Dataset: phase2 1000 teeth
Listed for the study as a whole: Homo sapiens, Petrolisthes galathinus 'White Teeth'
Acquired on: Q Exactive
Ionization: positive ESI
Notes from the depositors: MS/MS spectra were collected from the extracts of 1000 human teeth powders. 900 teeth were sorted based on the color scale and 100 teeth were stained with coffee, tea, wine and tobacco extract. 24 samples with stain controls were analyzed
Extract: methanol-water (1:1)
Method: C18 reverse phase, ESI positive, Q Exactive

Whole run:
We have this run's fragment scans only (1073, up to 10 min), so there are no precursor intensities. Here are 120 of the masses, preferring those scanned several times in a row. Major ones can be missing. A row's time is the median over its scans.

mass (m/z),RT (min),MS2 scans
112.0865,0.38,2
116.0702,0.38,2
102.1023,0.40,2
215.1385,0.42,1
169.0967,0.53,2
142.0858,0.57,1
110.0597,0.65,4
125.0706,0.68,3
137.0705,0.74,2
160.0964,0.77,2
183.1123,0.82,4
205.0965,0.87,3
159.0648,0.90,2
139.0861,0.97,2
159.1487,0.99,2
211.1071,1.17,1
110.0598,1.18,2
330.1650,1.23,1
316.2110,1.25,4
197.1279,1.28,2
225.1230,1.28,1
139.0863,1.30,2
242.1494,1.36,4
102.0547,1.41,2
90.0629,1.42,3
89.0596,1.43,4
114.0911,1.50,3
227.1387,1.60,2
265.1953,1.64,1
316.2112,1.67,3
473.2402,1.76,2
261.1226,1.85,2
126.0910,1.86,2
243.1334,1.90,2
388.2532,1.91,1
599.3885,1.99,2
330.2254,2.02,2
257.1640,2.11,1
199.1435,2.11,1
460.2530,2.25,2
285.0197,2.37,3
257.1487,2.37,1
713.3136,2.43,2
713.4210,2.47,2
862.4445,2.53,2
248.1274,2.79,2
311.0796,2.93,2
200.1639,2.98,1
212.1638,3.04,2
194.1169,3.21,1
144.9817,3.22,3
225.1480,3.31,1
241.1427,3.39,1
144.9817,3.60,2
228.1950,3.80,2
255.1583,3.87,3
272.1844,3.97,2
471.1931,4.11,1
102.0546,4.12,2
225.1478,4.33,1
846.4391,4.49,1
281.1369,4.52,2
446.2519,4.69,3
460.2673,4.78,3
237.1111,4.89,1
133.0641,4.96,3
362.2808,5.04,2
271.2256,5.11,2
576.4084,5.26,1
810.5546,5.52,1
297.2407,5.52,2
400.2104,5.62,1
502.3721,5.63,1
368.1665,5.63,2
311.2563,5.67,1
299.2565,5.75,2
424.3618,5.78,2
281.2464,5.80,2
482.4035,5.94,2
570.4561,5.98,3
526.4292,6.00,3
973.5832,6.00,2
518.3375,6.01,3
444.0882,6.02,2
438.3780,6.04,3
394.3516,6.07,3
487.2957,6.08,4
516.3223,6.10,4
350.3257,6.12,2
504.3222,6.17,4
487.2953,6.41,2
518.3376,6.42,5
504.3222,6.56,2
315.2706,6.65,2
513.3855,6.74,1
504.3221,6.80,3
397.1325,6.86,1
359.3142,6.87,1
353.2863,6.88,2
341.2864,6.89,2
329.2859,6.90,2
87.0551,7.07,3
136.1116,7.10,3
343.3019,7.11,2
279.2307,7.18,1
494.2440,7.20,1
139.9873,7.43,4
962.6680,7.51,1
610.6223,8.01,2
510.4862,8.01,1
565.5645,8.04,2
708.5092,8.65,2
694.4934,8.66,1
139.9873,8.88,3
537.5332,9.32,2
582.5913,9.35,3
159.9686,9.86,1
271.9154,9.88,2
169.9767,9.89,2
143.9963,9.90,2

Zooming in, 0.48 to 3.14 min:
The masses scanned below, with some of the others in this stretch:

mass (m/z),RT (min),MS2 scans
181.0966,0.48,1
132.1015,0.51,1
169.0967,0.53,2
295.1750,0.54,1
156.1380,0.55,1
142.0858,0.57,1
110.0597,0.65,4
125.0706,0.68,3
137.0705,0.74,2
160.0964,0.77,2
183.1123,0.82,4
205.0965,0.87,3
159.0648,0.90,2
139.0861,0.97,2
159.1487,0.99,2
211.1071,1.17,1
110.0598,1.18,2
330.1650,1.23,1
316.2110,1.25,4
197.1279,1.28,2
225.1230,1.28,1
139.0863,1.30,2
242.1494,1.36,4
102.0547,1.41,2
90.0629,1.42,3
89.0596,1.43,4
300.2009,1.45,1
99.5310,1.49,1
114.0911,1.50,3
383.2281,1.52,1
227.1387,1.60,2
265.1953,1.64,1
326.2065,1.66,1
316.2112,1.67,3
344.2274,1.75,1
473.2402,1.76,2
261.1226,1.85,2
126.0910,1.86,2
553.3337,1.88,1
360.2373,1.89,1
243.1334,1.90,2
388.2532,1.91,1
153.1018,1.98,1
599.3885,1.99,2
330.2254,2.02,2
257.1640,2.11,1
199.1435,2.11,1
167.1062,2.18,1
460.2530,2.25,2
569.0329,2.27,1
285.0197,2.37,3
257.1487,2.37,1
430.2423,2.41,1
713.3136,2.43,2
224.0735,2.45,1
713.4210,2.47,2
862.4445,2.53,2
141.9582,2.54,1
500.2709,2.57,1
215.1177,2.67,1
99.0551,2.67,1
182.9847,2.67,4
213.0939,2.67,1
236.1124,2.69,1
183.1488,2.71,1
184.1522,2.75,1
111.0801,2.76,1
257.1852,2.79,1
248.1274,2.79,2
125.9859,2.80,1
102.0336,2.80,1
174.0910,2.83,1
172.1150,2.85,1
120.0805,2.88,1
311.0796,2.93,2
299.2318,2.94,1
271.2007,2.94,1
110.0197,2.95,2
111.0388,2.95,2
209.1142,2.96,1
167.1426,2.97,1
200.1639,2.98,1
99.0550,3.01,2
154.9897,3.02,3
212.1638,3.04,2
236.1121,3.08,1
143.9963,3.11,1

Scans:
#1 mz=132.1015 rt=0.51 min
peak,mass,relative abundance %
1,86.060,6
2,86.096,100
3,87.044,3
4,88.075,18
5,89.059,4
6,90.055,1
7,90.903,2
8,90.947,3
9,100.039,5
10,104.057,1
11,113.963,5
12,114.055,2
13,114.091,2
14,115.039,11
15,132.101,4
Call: C6H14NO2+; most likely C6H13NO2 as [M+H]+. No structure assigned. (p = 0.94).
Candidates for C6H13NO2 [M+H]+, with the chance of each: Isoleucine, CCC(C)C(N)C(=O)O (0.07); Leucine, CC(C)CC(N)C(=O)O (0.04); other (0.89)
Fragment ions: 86.060 C4H8NO+ loss of C2H6O; 86.096 C5H12N+ loss of CH2O2; 88.075 C4H10NO+ loss of C2H4O; 132.101 C6H14NO2+ precursor

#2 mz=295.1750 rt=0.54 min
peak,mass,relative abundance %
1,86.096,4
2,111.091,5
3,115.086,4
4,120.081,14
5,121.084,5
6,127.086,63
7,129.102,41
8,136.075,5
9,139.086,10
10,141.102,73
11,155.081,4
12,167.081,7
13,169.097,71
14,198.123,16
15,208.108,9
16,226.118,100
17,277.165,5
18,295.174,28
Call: C14H23N4O3+ fits the precursor's mass; [M+H]+ of C14H22N4O3. Structure not assigned.
Fragment ions: 111.091 C6H11N2+; 115.086 C5H11N2O+; 120.081 C8H10N+; 127.086 C6H11N2O+; 129.102 C6H13N2O+; 136.075 C8H10NO+; 139.086 C7H11N2O+; 141.102 C7H13N2O+; 155.081 C7H11N2O2+; 167.081 C8H11N2O2+; 169.097 C8H13N2O2+; 198.123 C9H16N3O2+ loss of C5H7NO; 208.108 C10H14N3O2+ loss of C4H9NO; 226.118 C10H16N3O3+ loss of C4H7N; 277.165 C14H21N4O2+ loss of H2O; 295.174 C14H23N4O3+ precursor

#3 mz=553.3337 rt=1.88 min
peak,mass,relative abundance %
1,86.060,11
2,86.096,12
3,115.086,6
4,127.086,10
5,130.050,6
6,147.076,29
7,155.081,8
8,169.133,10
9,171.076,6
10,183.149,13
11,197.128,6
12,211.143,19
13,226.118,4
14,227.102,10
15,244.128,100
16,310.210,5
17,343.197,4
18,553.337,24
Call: C26H45N6O7+; most likely C26H44N6O7 as [M+H]+. No structure assigned. (p = 0.91).
Candidates for C26H44N6O7 [M+H]+, with the chance of each: CC(C)CC(N)C(=O)N1CCCC1C(=O)NC(C(=O)N1CCCC1C(=O)NC(CCC(N)=O)C(=O)O)C(C)C (0.54); other (0.46)
Fragment ions: 86.060 C4H8NO+; 86.096 C5H12N+; 115.086 C5H11N2O+; 127.086 C6H11N2O+; 130.050 C5H8NO3+; 147.076 C5H11N2O3+; 155.081 C7H11N2O2+; 169.133 C9H17N2O+; 171.076 C7H11N2O3+; 183.149 C10H19N2O+; 197.128 C10H17N2O2+; 211.143 C11H19N2O2+; 226.118 C10H16N3O3+; 227.102 C10H15N2O4+; 244.128 C10H18N3O4+; 343.197 C15H27N4O5+; 553.337 C26H45N6O7+ precursor

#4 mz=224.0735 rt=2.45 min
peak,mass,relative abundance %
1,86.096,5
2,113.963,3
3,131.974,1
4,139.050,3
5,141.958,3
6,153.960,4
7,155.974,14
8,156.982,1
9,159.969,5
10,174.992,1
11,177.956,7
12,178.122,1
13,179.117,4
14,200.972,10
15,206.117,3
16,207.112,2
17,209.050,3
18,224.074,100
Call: Fragments with one fitting formula: 86.096 C5H12N+. Commonly read as 86.096 (leucine or isoleucine immonium), though other structures fit. No confident formula. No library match.

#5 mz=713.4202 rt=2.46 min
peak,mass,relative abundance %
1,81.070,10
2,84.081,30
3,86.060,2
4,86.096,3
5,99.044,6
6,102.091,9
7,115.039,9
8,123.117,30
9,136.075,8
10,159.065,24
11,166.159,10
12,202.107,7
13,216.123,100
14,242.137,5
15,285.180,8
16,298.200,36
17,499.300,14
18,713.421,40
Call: Ion formula probably C36H61N2O12+. (p = 0.67).
Fragment ions: 81.070 C6H9+; 84.081 C5H10N+; 99.044 C5H7O2+; 102.091 C5H12NO+; 115.039 C5H7O3+; 123.117 C9H15+; 136.075 C8H10NO+; 159.065 C7H11O4+; 166.159 C11H20N+; 202.107 C9H16NO4+; 216.123 C10H18NO4+; 242.137 C12H20NO4+; 285.180 C14H25N2O4+; 298.200 C16H28NO4+; 499.300 C25H43N2O8+; 713.421 C36H61N2O12+ precursor

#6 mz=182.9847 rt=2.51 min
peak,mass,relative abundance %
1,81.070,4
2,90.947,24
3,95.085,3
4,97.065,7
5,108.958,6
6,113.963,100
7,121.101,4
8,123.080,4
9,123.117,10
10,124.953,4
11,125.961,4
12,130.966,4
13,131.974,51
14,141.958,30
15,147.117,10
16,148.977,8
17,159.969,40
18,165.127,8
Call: Likely inorganic or metal-containing ion. A better scan would help confirm this. (p = 0.78)

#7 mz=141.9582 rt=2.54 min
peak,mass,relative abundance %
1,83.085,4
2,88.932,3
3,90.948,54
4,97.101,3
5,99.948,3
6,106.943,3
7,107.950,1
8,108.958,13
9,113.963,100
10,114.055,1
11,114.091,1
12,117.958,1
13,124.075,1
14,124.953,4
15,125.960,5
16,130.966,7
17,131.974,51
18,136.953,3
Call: Likely inorganic or metal-containing ion. (p = 0.80)

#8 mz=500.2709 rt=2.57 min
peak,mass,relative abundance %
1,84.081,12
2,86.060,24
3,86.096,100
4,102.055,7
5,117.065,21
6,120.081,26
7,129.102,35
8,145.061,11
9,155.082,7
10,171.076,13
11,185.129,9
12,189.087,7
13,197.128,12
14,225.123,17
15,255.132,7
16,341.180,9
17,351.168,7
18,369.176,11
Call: Ion formula probably C22H38N5O8+. (p = 0.67).
Fragment ions: 84.081 C5H10N+; 86.060 C4H8NO+; 86.096 C5H12N+; 102.055 C4H8NO2+; 117.065 C4H9N2O2+; 120.081 C8H10N+; 129.102 C6H13N2O+; 145.061 C5H9N2O3+; 155.082 C7H11N2O2+; 171.076 C7H11N2O3+; 185.129 C9H17N2O2+; 189.087 C7H13N2O4+; 197.128 C10H17N2O2+; 225.123 C11H17N2O3+; 341.180 C15H25N4O5+; 369.176 C16H25N4O6+

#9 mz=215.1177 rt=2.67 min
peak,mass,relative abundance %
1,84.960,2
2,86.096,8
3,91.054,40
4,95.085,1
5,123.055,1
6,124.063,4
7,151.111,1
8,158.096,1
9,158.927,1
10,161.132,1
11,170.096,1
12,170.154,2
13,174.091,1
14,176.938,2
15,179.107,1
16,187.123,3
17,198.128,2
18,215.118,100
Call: C13H15N2O+; most likely C13H14N2O as [M+H]+. No structure assigned. (p = 0.73).
Fragment ions: 91.054 C7H7+; 187.123 C12H15N2+ loss of CO; 215.118 C13H15N2O+ precursor

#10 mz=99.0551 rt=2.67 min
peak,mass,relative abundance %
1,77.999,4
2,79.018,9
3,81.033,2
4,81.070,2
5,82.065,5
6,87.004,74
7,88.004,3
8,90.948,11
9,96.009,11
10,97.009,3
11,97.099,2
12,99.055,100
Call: Composition C4H7N2O+; not identified further. A better scan would help confirm this.

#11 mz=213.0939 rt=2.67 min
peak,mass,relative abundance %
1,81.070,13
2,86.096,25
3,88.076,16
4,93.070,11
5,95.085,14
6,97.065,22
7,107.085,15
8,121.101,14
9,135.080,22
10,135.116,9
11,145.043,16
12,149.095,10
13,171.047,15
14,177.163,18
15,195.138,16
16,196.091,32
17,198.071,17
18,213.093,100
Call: Mass differences fit C3H6 to 171.047. Fragments with one fitting formula: 135.116 C10H15+, 135.080 C9H11O+, 121.101 C9H13+, 107.085 C8H11+, 97.065 C6H9O+, 95.085 C7H11+, 93.070 C7H9+, 88.076 C4H10NO+, 81.070 C6H9+. No confident formula. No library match.

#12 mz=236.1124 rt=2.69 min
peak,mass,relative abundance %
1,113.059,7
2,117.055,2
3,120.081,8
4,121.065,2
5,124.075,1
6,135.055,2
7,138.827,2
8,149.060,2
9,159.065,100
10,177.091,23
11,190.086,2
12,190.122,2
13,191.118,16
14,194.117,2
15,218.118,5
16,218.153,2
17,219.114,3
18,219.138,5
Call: Likely triacetin, CC(=O)OCC(COC(C)=O)OC(C)=O (C9H14O6, [M+NH4]+). A better scan would help confirm this. (p = 0.74).
Candidates for C9H14O6 [M+NH4]+, with the chance of each: triacetin, CC(=O)OCC(COC(C)=O)OC(C)=O (0.74); other (0.26)
Fragment ions: 113.059 C6H9O2+; 159.065 C7H11O4+ loss of C2H7NO2

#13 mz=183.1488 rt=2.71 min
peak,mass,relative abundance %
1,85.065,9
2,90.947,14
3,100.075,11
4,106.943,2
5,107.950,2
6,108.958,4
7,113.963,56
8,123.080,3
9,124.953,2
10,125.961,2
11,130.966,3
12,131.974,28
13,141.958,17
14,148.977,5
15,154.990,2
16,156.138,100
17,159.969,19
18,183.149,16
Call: Composition C10H19N2O+; not identified further. A better scan would help confirm this. Some main peaks are unassigned, so the spectrum may be mixed.

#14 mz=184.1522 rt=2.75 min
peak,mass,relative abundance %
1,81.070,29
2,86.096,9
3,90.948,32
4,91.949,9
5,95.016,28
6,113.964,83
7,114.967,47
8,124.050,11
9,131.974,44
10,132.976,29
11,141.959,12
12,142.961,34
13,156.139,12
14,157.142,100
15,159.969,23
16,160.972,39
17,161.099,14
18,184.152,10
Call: Ion formula probably C10H19N2O+. The selected precursor is its M+1 isotope peak.

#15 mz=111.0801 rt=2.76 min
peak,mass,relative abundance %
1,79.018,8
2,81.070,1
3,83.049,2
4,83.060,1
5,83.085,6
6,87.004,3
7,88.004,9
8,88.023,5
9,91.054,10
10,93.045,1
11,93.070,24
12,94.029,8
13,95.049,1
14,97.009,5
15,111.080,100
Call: C7H11O+; most likely C7H10O as [M+H]+. No structure assigned.

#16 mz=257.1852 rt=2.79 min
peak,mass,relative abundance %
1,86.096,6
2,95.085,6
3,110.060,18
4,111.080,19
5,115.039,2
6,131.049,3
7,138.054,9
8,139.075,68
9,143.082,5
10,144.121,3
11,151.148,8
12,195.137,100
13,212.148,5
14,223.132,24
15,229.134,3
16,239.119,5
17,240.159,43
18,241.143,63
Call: C13H25N2O3+; most likely C13H21NO3 as [M+NH4]+. No structure assigned. (p = 0.82).
Fragment ions: 86.096 C5H12N+; 95.085 C7H11+; 110.060 C6H8NO+; 111.080 C7H11O+; 138.054 C7H8NO2+; 139.075 C8H11O2+; 143.082 C6H11N2O2+; 151.148 C11H19+; 195.137 C12H19O2+ loss of CH6N2O; 240.159 C13H22NO3+ loss of NH3

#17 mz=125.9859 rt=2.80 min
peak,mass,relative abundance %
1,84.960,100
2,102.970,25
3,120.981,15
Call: Probably not a sample metabolite as such: calcium adduct ion, CaC3H4NO2+. (p = 0.65)

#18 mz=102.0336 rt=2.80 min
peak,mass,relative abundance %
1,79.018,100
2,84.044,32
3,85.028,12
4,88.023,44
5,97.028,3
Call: No confident formula. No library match.

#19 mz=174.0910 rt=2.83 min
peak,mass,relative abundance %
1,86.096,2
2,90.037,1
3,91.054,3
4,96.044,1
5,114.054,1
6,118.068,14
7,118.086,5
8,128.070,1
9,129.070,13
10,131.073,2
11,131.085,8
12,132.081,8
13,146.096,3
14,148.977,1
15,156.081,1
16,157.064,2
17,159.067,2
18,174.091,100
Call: C11H12NO+; most likely C11H11NO as [M+H]+. No structure assigned. (p = 0.72).
Fragment ions: 91.054 C7H7+ loss of C4H5NO; 96.044 C5H6NO+ loss of C6H6; 129.070 C10H9+ loss of CH3NO; 131.085 C10H11+ loss of HNCO; 132.081 C9H10N+ loss of C2H2O; 146.096 C10H12N+ loss of CO; 156.081 C11H10N+ loss of H2O; 157.064 C11H9O+ loss of NH3; 159.067 C10H9NO+•; 174.091 C11H12NO+ precursor

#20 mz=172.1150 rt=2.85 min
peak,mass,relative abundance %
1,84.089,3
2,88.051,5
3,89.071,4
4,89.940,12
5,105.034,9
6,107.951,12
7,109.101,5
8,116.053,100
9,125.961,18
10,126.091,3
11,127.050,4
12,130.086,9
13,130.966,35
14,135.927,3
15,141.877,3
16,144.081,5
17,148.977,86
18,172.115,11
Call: Composition C9H18NS+; not identified further. A better scan would help confirm this.

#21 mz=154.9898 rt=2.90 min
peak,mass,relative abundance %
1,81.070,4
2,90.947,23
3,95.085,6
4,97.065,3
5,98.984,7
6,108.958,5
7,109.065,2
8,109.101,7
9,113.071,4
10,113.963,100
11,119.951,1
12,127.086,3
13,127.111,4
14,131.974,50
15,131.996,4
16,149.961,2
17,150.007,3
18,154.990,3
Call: Likely inorganic or metal-containing ion. (p = 0.80)

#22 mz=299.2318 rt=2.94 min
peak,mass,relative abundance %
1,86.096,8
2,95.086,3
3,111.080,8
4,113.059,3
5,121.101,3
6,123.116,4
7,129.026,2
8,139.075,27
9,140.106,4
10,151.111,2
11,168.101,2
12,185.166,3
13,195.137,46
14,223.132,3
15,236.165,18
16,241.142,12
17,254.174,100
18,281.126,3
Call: Ion formula probably C16H31N2O3+. This ion alone may not settle the call. (p = 0.57).
Fragment ions: 86.096 C5H12N+; 111.080 C7H11O+; 139.075 C8H11O2+; 140.106 C8H14NO+; 195.137 C12H19O2+; 236.165 C14H22NO2+; 254.174 C14H24NO3+ loss of C2H7N

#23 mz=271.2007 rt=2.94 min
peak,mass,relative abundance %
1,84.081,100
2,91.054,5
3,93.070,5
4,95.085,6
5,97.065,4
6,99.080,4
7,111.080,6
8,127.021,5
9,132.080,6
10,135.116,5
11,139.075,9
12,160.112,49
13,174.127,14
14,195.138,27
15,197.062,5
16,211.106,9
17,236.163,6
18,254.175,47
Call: Composition C14H27N2O3+; not identified further. (p = 0.93).
Fragment ions: 84.081 C5H10N+; 91.054 C7H7+; 93.070 C7H9+; 95.085 C7H11+; 97.065 C6H9O+; 99.080 C6H11O+; 111.080 C7H11O+; 132.080 C9H10N+; 135.116 C10H15+; 139.075 C8H11O2+; 160.112 C11H14N+; 174.127 C12H16N+; 195.138 C12H19O2+ loss of C2H8N2O; 236.163 C14H22NO2+ loss of H2O + NH3; 254.175 C14H24NO3+ loss of NH3

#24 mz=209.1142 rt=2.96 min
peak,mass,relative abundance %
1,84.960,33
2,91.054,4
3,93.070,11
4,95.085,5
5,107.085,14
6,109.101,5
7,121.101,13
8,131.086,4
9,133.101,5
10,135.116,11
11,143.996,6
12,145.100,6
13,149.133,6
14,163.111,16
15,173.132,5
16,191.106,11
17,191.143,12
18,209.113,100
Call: Ion formula probably C10H18NaO3+.

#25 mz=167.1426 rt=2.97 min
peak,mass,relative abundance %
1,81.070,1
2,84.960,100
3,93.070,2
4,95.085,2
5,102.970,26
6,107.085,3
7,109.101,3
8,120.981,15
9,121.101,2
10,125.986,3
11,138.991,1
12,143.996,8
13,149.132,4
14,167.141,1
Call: Composition C11H19O+; not identified further. A better scan would help confirm this. Some main peaks are unassigned, so the spectrum may be mixed.

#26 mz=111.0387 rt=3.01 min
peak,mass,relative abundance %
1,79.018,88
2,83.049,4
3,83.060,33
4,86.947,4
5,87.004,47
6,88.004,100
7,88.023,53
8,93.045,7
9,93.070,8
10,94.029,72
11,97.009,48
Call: No confident formula. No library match.

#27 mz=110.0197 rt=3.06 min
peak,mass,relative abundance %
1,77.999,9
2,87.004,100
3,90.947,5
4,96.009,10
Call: Likely inorganic or metal-containing ion. (p = 0.92)

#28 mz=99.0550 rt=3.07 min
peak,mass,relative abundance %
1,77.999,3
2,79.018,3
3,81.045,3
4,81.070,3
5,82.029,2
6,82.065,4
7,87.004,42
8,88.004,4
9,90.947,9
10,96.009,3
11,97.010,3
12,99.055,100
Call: C4H7N2O+; most likely C4H6N2O as [M+H]+. No structure assigned.

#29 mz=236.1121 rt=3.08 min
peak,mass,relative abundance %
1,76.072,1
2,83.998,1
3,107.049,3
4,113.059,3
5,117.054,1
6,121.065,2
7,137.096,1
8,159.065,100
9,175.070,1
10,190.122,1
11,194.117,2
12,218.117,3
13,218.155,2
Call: Likely triacetin, CC(=O)OCC(COC(C)=O)OC(C)=O (C9H14O6, [M+NH4]+). (p = 0.80).
Candidates for C9H14O6 [M+NH4]+, with the chance of each: triacetin, CC(=O)OCC(COC(C)=O)OC(C)=O (0.80); 1,1-diacetyloxypropan-2-yl acetate, CC(=O)OC(C)C(OC(C)=O)OC(C)=O (0.04); other (0.16)
Fragment ions: 159.065 C7H11O4+ loss of C2H7NO2

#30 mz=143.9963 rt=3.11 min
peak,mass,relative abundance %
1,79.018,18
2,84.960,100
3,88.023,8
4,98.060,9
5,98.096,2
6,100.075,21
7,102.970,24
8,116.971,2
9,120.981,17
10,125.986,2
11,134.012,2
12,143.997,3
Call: Probably not a sample metabolite as such: calcium adduct ion, CaC3H6NO3+. (p = 0.58)

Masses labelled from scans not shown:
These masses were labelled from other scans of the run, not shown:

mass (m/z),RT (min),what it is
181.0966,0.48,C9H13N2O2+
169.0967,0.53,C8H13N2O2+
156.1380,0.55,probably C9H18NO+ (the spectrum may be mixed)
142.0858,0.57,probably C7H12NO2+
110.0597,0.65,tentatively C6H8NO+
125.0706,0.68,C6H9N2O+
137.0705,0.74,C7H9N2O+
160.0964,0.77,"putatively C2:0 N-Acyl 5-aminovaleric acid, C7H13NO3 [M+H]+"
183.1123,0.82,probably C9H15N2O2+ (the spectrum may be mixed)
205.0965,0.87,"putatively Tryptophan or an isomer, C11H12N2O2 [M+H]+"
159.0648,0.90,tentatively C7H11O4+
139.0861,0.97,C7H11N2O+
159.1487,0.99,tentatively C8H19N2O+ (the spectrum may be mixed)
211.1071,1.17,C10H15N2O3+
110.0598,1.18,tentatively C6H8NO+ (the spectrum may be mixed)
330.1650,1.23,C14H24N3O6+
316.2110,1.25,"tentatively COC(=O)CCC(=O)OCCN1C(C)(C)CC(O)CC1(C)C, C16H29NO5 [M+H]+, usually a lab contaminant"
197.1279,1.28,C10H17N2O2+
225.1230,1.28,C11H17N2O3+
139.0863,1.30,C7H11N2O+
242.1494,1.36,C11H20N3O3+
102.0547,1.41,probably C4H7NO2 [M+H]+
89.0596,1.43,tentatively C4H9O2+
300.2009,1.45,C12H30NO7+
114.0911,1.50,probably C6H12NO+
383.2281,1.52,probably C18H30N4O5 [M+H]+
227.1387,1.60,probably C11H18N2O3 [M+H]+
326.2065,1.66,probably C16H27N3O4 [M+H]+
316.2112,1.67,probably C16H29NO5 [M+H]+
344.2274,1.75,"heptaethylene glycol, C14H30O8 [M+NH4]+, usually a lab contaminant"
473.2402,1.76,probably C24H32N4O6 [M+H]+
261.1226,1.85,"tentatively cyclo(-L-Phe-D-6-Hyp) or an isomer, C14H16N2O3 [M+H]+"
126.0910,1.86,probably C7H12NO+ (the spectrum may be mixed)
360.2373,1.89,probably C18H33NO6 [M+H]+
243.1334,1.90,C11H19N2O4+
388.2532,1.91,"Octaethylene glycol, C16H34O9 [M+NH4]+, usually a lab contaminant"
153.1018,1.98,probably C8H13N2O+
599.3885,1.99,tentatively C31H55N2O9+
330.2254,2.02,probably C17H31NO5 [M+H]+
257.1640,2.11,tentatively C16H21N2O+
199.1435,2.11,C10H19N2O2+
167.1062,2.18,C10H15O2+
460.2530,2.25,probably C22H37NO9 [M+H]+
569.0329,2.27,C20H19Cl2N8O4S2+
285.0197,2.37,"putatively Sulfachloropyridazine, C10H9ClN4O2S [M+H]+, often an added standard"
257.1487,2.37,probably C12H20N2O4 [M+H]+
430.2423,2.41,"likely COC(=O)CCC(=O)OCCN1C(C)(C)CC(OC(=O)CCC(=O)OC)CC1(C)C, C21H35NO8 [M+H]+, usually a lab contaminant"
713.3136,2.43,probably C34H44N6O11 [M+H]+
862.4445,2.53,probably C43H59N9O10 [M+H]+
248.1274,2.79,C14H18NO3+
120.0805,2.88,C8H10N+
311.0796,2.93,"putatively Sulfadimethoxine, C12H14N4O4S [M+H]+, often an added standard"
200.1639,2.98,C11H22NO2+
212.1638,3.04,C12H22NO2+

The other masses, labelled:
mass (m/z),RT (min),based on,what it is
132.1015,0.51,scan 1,probably C6H13NO2 [M+H]+
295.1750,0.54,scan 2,probably C14H22N4O3 [M+H]+
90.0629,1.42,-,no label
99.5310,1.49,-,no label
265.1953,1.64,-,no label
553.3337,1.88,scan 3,probably C26H44N6O7 [M+H]+
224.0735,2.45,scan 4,no label
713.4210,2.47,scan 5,tentatively C36H61N2O12+
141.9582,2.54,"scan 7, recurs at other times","probably an inorganic or metal-containing ion (perhaps background, or a peak's tail)"
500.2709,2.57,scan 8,tentatively C22H38N5O8+
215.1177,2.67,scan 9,probably C13H14N2O [M+H]+
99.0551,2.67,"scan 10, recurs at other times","probably C4H7N2O+ (perhaps background, or a peak's tail)"
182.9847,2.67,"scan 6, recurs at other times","probably an inorganic or metal-containing ion (perhaps background, or a peak's tail)"
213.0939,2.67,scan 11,no label
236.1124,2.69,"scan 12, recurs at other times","likely triacetin, C9H14O6 [M+NH4]+ (perhaps background, or a peak's tail)"
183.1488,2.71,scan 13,probably C10H19N2O+ (the spectrum may be mixed)
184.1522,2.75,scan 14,perhaps an isotope peak of C10H19N2O+
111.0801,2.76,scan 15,probably C7H10O [M+H]+
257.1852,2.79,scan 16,probably C13H21NO3 [M+NH4]+
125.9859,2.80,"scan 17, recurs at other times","probably a calcium adduct ion (perhaps background, or a peak's tail)"
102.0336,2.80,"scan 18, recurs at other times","no label (perhaps background, or a peak's tail)"
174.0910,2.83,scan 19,probably C11H11NO [M+H]+
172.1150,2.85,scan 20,probably C9H18NS+
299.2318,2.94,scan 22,tentatively C16H31N2O3+
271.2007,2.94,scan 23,C14H27N2O3+
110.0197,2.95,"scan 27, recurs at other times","probably an inorganic or metal-containing ion (perhaps background, or a peak's tail)"
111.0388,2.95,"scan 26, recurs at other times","no label (perhaps background, or a peak's tail)"
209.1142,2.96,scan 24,tentatively C10H18NaO3+
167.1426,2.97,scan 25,probably C11H19O+ (the spectrum may be mixed)
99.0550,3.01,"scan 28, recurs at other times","probably C4H6N2O [M+H]+ (perhaps background, or a peak's tail)"
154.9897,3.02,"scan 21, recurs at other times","probably an inorganic or metal-containing ion (perhaps background, or a peak's tail)"
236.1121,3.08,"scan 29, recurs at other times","likely triacetin, C9H14O6 [M+NH4]+ (perhaps background, or a peak's tail)"
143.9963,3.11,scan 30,probably a calcium adduct ion